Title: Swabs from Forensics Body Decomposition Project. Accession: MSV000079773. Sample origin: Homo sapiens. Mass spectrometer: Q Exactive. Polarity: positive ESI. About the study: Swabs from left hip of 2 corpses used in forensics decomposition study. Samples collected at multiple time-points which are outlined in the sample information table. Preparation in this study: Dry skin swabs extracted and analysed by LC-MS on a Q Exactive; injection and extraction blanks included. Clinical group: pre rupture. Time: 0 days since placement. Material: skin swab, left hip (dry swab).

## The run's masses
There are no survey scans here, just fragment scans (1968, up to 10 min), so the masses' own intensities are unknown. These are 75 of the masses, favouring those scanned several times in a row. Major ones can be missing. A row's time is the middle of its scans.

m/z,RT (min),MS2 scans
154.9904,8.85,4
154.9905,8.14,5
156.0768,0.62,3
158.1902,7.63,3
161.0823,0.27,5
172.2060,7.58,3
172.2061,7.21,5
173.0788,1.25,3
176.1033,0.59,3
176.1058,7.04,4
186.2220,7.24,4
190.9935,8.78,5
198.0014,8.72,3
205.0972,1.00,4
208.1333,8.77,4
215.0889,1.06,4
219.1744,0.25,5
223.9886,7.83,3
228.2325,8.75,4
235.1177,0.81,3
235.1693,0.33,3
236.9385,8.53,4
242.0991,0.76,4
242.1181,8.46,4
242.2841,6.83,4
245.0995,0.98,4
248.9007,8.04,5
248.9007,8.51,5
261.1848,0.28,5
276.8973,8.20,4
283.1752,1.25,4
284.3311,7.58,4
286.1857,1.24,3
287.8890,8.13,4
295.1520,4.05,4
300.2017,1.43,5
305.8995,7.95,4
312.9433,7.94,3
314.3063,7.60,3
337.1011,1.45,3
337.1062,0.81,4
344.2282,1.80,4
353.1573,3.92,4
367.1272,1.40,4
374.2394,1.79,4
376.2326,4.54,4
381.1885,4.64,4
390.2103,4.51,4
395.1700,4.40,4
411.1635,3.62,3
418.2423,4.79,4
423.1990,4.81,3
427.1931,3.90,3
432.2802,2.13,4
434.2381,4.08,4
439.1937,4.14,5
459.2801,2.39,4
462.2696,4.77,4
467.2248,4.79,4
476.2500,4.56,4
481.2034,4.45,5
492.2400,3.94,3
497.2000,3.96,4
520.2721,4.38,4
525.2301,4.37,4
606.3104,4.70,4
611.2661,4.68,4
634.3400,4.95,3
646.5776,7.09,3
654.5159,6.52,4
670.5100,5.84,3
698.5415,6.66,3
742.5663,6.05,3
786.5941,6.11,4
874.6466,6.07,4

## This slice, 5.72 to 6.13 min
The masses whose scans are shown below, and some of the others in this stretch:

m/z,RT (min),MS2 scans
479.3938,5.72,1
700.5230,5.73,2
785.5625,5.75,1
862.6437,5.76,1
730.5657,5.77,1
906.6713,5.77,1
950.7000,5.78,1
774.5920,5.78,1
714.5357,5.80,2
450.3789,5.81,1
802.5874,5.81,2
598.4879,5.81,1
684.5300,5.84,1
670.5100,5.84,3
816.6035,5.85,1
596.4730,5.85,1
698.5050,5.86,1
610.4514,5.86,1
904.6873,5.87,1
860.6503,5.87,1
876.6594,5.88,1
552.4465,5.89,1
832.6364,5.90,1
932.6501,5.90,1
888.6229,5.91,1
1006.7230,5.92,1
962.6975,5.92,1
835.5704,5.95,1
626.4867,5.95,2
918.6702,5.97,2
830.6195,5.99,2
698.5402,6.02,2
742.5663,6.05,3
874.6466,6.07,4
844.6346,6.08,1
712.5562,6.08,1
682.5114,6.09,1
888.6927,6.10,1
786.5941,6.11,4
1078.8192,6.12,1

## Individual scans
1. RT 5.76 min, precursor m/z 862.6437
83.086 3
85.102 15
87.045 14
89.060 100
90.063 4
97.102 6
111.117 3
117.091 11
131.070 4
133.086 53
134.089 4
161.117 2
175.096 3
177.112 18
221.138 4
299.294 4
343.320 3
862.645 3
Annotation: C43H92NO15+; most likely C43H88O15 as [M+NH4]+. No structure assigned. (p = 0.96).
Fragment ions:
  862.645: precursor
  299.294: C19H39O2+
  221.138: C10H21O5+
  131.070: C6H11O3+
  117.091: C6H13O2+
  97.102: C7H13+
  89.060: C4H9O2+
  87.045: C4H7O2+
  85.102: C6H13+

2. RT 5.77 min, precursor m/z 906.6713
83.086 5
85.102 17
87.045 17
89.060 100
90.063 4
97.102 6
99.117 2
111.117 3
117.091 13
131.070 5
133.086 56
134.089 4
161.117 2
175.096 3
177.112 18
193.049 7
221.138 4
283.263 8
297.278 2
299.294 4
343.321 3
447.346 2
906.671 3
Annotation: C45H96NO16+; most likely C45H92O16 as [M+NH4]+. No structure assigned. (p = 0.93).
Fragment ions:
  906.671: precursor
  299.294: C19H39O2+
  283.263: C18H35O2+
  193.049: C10H9O4+
  131.070: C6H11O3+
  117.091: C6H13O2+
  97.102: C7H13+
  89.060: C4H9O2+
  87.045: C4H7O2+
  85.102: C6H13+
  83.086: C6H11+
Ranked candidates for C45H92O16 [M+NH4]+:
  CCCCCCCCCCCCCCCOCCOCCOCCOCCOCCOCCOCCOCCOCCOCCOCCOCCOCCOCCOCCO (0.22)
  something else (0.78)

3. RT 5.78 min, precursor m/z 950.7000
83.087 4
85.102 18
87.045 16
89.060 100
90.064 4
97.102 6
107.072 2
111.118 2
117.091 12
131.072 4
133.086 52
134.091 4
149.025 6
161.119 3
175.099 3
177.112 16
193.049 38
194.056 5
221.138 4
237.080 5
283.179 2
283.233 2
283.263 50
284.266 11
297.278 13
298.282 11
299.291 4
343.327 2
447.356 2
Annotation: C47H100NO17+; most likely C47H96O17 as [M+NH4]+. No structure assigned. (p = 0.92). Class: Organooxygen compounds.
Fragment ions:
  297.278: C19H37O2+
  283.263: C18H35O2+
  221.138: C10H21O5+
  193.049: C10H9O4+
  117.091: C6H13O2+
  97.102: C7H13+
  89.060: C4H9O2+
  85.102: C6H13+
Ranked candidates for C47H96O17 [M+NH4]+:
  CCCCCCCCCCCCCCCOCCOCCOCCOCCOCCOCCOCCOCCOCCOCCOCCOCCOCCOCCOCCOCCO (0.29)
  something else (0.71)

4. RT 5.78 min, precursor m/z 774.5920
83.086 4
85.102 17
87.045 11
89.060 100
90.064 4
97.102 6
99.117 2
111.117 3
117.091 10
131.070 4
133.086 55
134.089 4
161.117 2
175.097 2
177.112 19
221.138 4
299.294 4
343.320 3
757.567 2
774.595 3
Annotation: C39H84NO13+; most likely C39H80O13 as [M+NH4]+. No structure assigned. (p = 0.99). Class: Organooxygen compounds.
Fragment ions:
  774.595: precursor
  299.294: C19H39O2+
  131.070: C6H11O3+
  117.091: C6H13O2+
  97.102: C7H13+
  89.060: C4H9O2+
  87.045: C4H7O2+
  85.102: C6H13+
Ranked candidates for C39H80O13 [M+NH4]+:
  CCCCCCCCCCCCCCCOCCOCCOCCOCCOCCOCCOCCOCCOCCOCCOCCOCCO (0.49)
  something else (0.51)

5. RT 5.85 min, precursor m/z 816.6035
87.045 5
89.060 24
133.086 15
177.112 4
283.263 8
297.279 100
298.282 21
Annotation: C41H86NO14+; most likely C41H82O14 as [M+NH4]+. No structure assigned. (p = 0.90).
Fragment ions:
  297.279: C19H37O2+
  283.263: C18H35O2+
  89.060: C4H9O2+
  87.045: C4H7O2+
Ranked candidates for C41H82O14 [M+NH4]+:
  CCCCCCCCCCCCCCCCC(=O)OCCOCCOCCOCCOCCOCCOCCOCCOCCOCCOCCOCCO (in silico) (0.19)
  something else (0.81)

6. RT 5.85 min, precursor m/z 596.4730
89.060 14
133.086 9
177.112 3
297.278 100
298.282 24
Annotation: C31H66NO9+; most likely C31H62O9 as [M+NH4]+. No structure assigned. (p = 0.91). Class: Fatty Acyls.
Fragment ions:
  297.278: C19H37O2+
Ranked candidates for C31H62O9 [M+NH4]+:
  CCCCCCCCCCCCCCCCC(=O)OCCOCCOCCOCCOCCOCCOCCO (in silico) (0.20)
  something else (0.80)

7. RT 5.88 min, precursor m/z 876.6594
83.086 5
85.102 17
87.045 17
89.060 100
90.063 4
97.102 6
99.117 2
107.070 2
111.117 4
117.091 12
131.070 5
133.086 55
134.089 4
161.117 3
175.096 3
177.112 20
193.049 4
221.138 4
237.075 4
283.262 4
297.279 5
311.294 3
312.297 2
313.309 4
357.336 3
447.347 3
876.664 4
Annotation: C44H94NO15+; most likely C44H90O15 as [M+NH4]+. No structure assigned. (p = 0.96). Class: Organooxygen compounds.
Fragment ions:
  876.664: precursor
  313.309: C20H41O2+
  297.279: C19H37O2+
  237.075: C12H13O5+
  193.049: C10H9O4+
  131.070: C6H11O3+
  117.091: C6H13O2+
  111.117: C8H15+
  97.102: C7H13+
  89.060: C4H9O2+
  87.045: C4H7O2+
  85.102: C6H13+
  83.086: C6H11+
Ranked candidates for C44H90O15 [M+NH4]+:
  CCCCCCCCCCCCCCCCOCCOCCOCCOCCOCCOCCOCCOCCOCCOCCOCCOCCOCCOCCO (0.43)
  something else (0.57)

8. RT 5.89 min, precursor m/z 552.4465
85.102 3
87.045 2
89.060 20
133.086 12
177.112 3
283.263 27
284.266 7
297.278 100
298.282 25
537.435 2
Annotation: C29H62NO8+; most likely C29H58O8 as [M+NH4]+. No structure assigned. (p = 0.99).
Fragment ions:
  297.278: C19H37O2+
  283.263: C18H35O2+
Ranked candidates for C29H58O8 [M+NH4]+:
  CCCCCCCCCCCCCCCCC(=O)OCCOCCOCCOCCOCCOCCO (in silico) (0.12)
  something else (0.88)

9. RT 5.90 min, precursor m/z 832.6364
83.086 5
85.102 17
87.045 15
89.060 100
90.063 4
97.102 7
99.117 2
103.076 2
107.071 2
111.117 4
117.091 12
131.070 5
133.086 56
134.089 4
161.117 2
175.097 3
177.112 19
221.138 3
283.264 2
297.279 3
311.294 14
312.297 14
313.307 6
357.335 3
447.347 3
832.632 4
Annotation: C42H90NO14+; most likely C42H86O14 as [M+NH4]+. No structure assigned. (p = 0.95). Class: Organooxygen compounds.
Fragment ions:
  832.632: precursor
  311.294: C20H39O2+
  131.070: C6H11O3+
  117.091: C6H13O2+
  97.102: C7H13+
  89.060: C4H9O2+
  87.045: C4H7O2+
  85.102: C6H13+
  83.086: C6H11+

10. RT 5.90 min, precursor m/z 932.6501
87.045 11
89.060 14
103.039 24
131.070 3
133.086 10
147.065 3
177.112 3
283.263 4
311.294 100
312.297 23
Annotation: C46H94NO17+; most likely C46H90O17 as [M+NH4]+. No structure assigned. (p = 0.97). Class: Carboxylic acids and derivatives.
Fragment ions:
  311.294: C20H39O2+
  103.039: C4H7O3+
  89.060: C4H9O2+
  87.045: C4H7O2+
Ranked candidates for C46H90O17 [M+NH4]+:
  CCCCCCCCCCCCCCCCCC(=O)OCCOCCOCCOCCOCCOCCOCCOCCOCCOCCOCCOCCOCCOCC(=O)O (in silico) (0.19)
  something else (0.81)

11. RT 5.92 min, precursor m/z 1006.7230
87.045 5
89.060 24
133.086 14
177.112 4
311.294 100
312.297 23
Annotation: C50H104NO18+; most likely C50H100O18 as [M+NH4]+. No structure assigned. (p = 0.93).
Fragment ions:
  311.294: C20H39O2+
  89.060: C4H9O2+
  87.045: C4H7O2+
Ranked candidates for C50H100O18 [M+NH4]+:
  CCCCCCCCCCCCCCCCCC(=O)OCCOCCOCCOCCOCCOCCOCCOCCOCCOCCOCCOCCOCCOCCOCCOCCO (in silico) (0.21)
  something else (0.79)

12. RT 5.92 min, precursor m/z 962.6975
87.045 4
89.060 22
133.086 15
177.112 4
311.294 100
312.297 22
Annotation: C48H100NO17+; most likely C48H96O17 as [M+NH4]+. No structure assigned. (p = 0.93).
Fragment ions:
  311.294: C20H39O2+
  89.060: C4H9O2+
Ranked candidates for C48H96O17 [M+NH4]+:
  CCCCCCCCCCCCCCCCCC(=O)OCCOCCOCCOCCOCCOCCOCCOCCOCCOCCOCCOCCOCCOCCOCCO (in silico) (0.20)
  something else (0.80)

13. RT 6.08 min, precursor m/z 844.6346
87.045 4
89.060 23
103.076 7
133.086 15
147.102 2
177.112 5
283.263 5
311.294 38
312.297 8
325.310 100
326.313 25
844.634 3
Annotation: C43H90NO14+; most likely C43H86O14 as [M+NH4]+. No structure assigned. (p = 0.94).
Fragment ions:
  844.634: precursor
  325.310: C21H41O2+
  311.294: C20H39O2+
  283.263: C18H35O2+
  103.076: C5H11O2+
  89.060: C4H9O2+
  87.045: C4H7O2+

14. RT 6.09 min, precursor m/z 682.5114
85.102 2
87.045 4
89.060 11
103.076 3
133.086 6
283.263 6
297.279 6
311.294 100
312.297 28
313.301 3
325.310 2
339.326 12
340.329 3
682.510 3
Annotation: Tentative composition C35H72NO11+. (p = 0.50).
Fragment ions:
  682.510: precursor
  339.326: C22H43O2+
  311.294: C20H39O2+
  297.279: C19H37O2+
  283.263: C18H35O2+
  89.060: C4H9O2+
  87.045: C4H7O2+
Ranked candidates for C35H68O11 [M+NH4]+:
  CCCCCCCCCCCCCCCCCC(=O)OCCOCCOCCOCCOCCOCCOCCOCC(=O)OC (0.12)
  CCCCCCCCCCCCCCCCCC(=O)OCCOCCOCCOCCOCCOCCOCCOCCC(=O)O (0.06)
  CCCCCCCCCCCCCCCCCC(=O)OCCOCCOCCOCCOCCOCCOCCOCCOC=O (in silico) (0.05)
  something else (0.77)

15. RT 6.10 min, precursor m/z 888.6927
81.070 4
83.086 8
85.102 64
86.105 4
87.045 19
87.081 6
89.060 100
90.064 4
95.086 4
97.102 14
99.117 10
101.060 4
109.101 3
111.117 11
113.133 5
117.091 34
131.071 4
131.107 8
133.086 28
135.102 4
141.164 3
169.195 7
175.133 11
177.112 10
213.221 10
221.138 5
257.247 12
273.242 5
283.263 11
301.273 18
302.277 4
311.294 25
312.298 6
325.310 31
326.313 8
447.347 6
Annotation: Tentative composition C46H98NO14+. A better scan would help confirm this. (p = 0.73).
Fragment ions:
  447.347: C28H47O4+
  325.310: C21H41O2+
  311.294: C20H39O2+
  301.273: C18H37O3+
  283.263: C18H35O2+
  273.242: C16H33O3+
  257.247: C16H33O2+
  221.138: C10H21O5+
  213.221: C14H29O+
  175.133: C9H19O3+
  169.195: C12H25+
  131.107: C7H15O2+
  117.091: C6H13O2+
  113.133: C8H17+
  111.117: C8H15+
  99.117: C7H15+
  97.102: C7H13+
  89.060: C4H9O2+
  87.081: C5H11O+
  87.045: C4H7O2+
  85.102: C6H13+
  83.086: C6H11+
  81.070: C6H9+

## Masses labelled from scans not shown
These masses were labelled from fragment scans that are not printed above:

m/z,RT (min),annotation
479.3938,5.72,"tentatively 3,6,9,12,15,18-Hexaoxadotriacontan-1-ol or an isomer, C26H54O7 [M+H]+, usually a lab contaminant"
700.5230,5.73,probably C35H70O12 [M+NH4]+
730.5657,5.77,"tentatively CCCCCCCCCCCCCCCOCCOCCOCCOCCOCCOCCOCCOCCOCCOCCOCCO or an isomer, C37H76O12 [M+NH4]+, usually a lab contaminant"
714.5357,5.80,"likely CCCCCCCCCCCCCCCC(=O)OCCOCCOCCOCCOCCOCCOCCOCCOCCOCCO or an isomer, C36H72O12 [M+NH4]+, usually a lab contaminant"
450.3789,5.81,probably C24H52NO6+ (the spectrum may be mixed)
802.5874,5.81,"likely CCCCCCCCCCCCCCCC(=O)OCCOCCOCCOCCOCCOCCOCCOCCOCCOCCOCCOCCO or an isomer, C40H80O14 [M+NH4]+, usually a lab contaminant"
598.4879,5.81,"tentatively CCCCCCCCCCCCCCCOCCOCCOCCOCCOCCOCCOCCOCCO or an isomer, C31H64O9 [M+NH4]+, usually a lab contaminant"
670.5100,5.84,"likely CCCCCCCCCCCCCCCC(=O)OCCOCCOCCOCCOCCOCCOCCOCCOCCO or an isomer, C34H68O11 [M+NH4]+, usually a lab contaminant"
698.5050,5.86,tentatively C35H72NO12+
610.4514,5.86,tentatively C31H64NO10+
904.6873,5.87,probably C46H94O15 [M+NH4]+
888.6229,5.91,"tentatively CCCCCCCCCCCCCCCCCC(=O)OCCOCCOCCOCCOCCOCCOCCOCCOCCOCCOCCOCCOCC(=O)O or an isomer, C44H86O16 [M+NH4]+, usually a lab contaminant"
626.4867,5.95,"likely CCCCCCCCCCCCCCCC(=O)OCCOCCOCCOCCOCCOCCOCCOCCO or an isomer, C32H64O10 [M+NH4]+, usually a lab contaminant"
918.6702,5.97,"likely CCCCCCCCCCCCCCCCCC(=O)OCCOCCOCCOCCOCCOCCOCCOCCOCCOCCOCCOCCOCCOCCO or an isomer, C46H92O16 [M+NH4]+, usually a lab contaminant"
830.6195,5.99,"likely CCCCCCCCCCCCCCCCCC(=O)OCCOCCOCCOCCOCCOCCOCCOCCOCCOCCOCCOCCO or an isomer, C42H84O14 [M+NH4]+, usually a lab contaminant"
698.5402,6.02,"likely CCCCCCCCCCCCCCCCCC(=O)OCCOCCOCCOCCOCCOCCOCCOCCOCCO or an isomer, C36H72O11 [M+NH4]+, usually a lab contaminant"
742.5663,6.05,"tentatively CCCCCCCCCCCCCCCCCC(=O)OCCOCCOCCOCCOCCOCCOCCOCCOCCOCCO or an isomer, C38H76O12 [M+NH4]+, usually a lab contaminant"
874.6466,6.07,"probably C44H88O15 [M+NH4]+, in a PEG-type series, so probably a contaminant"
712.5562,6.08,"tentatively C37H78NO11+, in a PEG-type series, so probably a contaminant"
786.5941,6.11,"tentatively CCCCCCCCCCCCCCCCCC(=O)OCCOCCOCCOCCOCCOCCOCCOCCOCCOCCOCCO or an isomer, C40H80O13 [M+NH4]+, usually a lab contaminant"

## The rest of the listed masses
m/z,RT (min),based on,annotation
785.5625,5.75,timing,"probably [M+H]+ of the molecule that gives 802.5874 (C40H80O14), usually a lab contaminant"
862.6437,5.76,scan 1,"probably C43H88O15 [M+NH4]+, in a PEG-type series, so probably a contaminant"
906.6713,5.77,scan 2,"probably C45H92O16 [M+NH4]+, in a PEG-type series, so probably a contaminant"
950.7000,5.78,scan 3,"probably C47H96O17 [M+NH4]+, in a PEG-type series, so probably a contaminant"
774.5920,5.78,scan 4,"probably C39H80O13 [M+NH4]+, in a PEG-type series, so probably a contaminant"
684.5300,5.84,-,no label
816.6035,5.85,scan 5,probably C41H82O14 [M+NH4]+
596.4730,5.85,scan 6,probably C31H62O9 [M+NH4]+
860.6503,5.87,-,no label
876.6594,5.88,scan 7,probably C44H90O15 [M+NH4]+
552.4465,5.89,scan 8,probably C29H58O8 [M+NH4]+
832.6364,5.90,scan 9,probably C42H86O14 [M+NH4]+
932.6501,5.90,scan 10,probably C46H90O17 [M+NH4]+
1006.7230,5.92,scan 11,"probably C50H100O18 [M+NH4]+, in a PEG-type series, so probably a contaminant"
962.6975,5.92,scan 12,"probably C48H96O17 [M+NH4]+, in a PEG-type series, so probably a contaminant"
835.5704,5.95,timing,"probably [M+Na]+ of the molecule that gives 830.6195 (C42H84O14), usually a lab contaminant"
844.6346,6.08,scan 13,"probably C43H86O14 [M+NH4]+, in a PEG-type series, so probably a contaminant"
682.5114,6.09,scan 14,tentatively C35H72NO11+
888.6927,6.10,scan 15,tentatively C46H98NO14+
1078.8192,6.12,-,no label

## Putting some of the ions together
- At 5.81 min, 2 masses probably come from one molecule, likely CCCCCCCCCCCCCCCC(=O)OCCOCCOCCOCCOCCOCCOCCOCCOCCOCCOCCOCCO or an isomer (C40H80O14), usually a lab contaminant: 802.5874 [M+NH4]+ and 785.5625 [M+H]+.
- At 5.99 min, 2 masses probably come from one molecule, likely CCCCCCCCCCCCCCCCCC(=O)OCCOCCOCCOCCOCCOCCOCCOCCOCCOCCOCCOCCO or an isomer (C42H84O14), usually a lab contaminant: 830.6195 [M+NH4]+ and 835.5704 [M+Na]+.